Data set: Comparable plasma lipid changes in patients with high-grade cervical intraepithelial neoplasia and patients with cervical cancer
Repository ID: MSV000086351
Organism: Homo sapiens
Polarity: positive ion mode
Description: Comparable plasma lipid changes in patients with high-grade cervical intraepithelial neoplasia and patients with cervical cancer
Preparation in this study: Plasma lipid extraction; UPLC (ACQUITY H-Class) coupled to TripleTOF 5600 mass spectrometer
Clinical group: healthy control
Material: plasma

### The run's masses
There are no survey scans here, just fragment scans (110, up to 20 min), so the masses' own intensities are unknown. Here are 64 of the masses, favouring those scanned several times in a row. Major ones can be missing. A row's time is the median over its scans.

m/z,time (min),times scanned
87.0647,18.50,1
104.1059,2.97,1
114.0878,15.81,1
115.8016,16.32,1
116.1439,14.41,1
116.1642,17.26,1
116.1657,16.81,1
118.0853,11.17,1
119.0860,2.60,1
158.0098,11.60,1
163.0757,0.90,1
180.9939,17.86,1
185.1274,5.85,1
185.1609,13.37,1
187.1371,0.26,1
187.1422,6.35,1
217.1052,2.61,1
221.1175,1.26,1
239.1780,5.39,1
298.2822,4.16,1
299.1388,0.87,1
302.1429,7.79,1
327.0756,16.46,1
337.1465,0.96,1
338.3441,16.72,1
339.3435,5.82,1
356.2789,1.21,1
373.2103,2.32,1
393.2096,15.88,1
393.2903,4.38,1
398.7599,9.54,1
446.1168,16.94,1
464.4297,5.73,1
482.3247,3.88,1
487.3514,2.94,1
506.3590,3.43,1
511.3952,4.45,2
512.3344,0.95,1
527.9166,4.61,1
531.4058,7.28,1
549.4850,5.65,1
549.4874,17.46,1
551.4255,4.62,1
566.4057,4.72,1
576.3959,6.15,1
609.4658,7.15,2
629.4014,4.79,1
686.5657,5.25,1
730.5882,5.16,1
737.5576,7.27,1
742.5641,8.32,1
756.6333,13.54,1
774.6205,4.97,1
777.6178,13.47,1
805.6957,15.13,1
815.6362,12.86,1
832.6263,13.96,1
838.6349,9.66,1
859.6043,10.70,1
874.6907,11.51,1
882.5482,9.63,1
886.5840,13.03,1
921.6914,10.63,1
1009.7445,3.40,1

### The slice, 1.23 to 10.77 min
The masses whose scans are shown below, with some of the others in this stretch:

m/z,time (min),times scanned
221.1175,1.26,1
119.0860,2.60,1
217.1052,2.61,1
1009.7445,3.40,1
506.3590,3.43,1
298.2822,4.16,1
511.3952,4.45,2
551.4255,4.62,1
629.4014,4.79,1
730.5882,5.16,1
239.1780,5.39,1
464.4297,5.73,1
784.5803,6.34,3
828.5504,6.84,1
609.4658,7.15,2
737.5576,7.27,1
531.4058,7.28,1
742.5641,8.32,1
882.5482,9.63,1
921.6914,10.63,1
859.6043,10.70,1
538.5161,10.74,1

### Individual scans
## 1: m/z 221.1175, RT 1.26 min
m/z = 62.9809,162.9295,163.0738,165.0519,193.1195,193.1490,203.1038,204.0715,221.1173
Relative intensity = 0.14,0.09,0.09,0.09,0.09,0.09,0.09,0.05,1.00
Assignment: Ion formula probably C13H17O3+. This spectrum alone may not be enough to confirm it.

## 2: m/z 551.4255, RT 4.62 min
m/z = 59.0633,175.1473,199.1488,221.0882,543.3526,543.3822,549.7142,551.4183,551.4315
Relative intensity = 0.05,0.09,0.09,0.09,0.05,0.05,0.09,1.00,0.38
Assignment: [M+H-H2O]+ of C40H56O2; best candidate, uncertain: Lutein, CC(C=CC=C(C)C=CC1=C(C)CC(O)CC1(C)C)=CC=CC=C(C)C=CC=C(C)C=CC1C(C)=CC(O)CC1(C)C.

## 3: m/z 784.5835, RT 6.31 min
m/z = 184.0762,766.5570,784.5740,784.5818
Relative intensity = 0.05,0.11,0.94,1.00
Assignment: Ion C44H83NO8P+, likely [M+H]+ of C44H82NO8P; structure open.
Fragment ions:
  184.0762 C12H10NO+
  784.5818 C44H83NO8P+ (precursor)

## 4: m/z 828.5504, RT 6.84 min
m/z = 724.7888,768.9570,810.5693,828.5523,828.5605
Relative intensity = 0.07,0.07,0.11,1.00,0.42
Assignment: Ion formula probably C48H79NO8P+. This scan alone may not settle the call.

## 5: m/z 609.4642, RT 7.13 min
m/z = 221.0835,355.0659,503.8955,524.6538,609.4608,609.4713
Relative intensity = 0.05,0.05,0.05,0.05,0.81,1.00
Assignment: Ion formula probably C32H67NO7P+. The selected precursor is its M+1 isotope peak.

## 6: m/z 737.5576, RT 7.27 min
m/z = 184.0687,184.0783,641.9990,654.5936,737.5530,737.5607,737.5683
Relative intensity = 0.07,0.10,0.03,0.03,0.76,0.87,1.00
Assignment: Ion formula probably C42H78N2O6P+.

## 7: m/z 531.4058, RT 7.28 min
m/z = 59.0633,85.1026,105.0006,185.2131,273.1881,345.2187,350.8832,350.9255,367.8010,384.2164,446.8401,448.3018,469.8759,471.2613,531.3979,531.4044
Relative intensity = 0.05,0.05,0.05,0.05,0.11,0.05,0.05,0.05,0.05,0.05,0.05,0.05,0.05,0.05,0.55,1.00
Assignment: Ion formula probably C30H59O5S+. This scan alone may not settle the call.

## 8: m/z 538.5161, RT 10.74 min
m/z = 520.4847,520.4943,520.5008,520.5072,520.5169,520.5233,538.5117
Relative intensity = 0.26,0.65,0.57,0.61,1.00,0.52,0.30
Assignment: Reads as inorganic or metal-containing ion.

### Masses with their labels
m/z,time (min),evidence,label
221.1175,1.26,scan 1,tentatively C13H17O3+
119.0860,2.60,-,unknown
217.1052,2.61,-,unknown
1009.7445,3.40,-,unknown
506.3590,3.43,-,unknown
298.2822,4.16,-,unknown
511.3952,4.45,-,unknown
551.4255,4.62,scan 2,"tentatively Lutein, C40H56O2 [M+H-H2O]+"
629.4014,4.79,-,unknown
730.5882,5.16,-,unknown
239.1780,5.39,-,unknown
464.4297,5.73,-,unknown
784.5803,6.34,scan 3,probably C44H82NO8P [M+H]+
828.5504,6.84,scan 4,tentatively C48H79NO8P+
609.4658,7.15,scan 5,perhaps an isotope peak of C32H67NO7P+
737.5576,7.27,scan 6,tentatively C42H78N2O6P+
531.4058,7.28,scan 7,tentatively C30H59O5S+
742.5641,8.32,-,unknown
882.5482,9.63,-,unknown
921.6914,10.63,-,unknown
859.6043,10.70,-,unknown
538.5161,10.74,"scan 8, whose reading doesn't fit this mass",unknown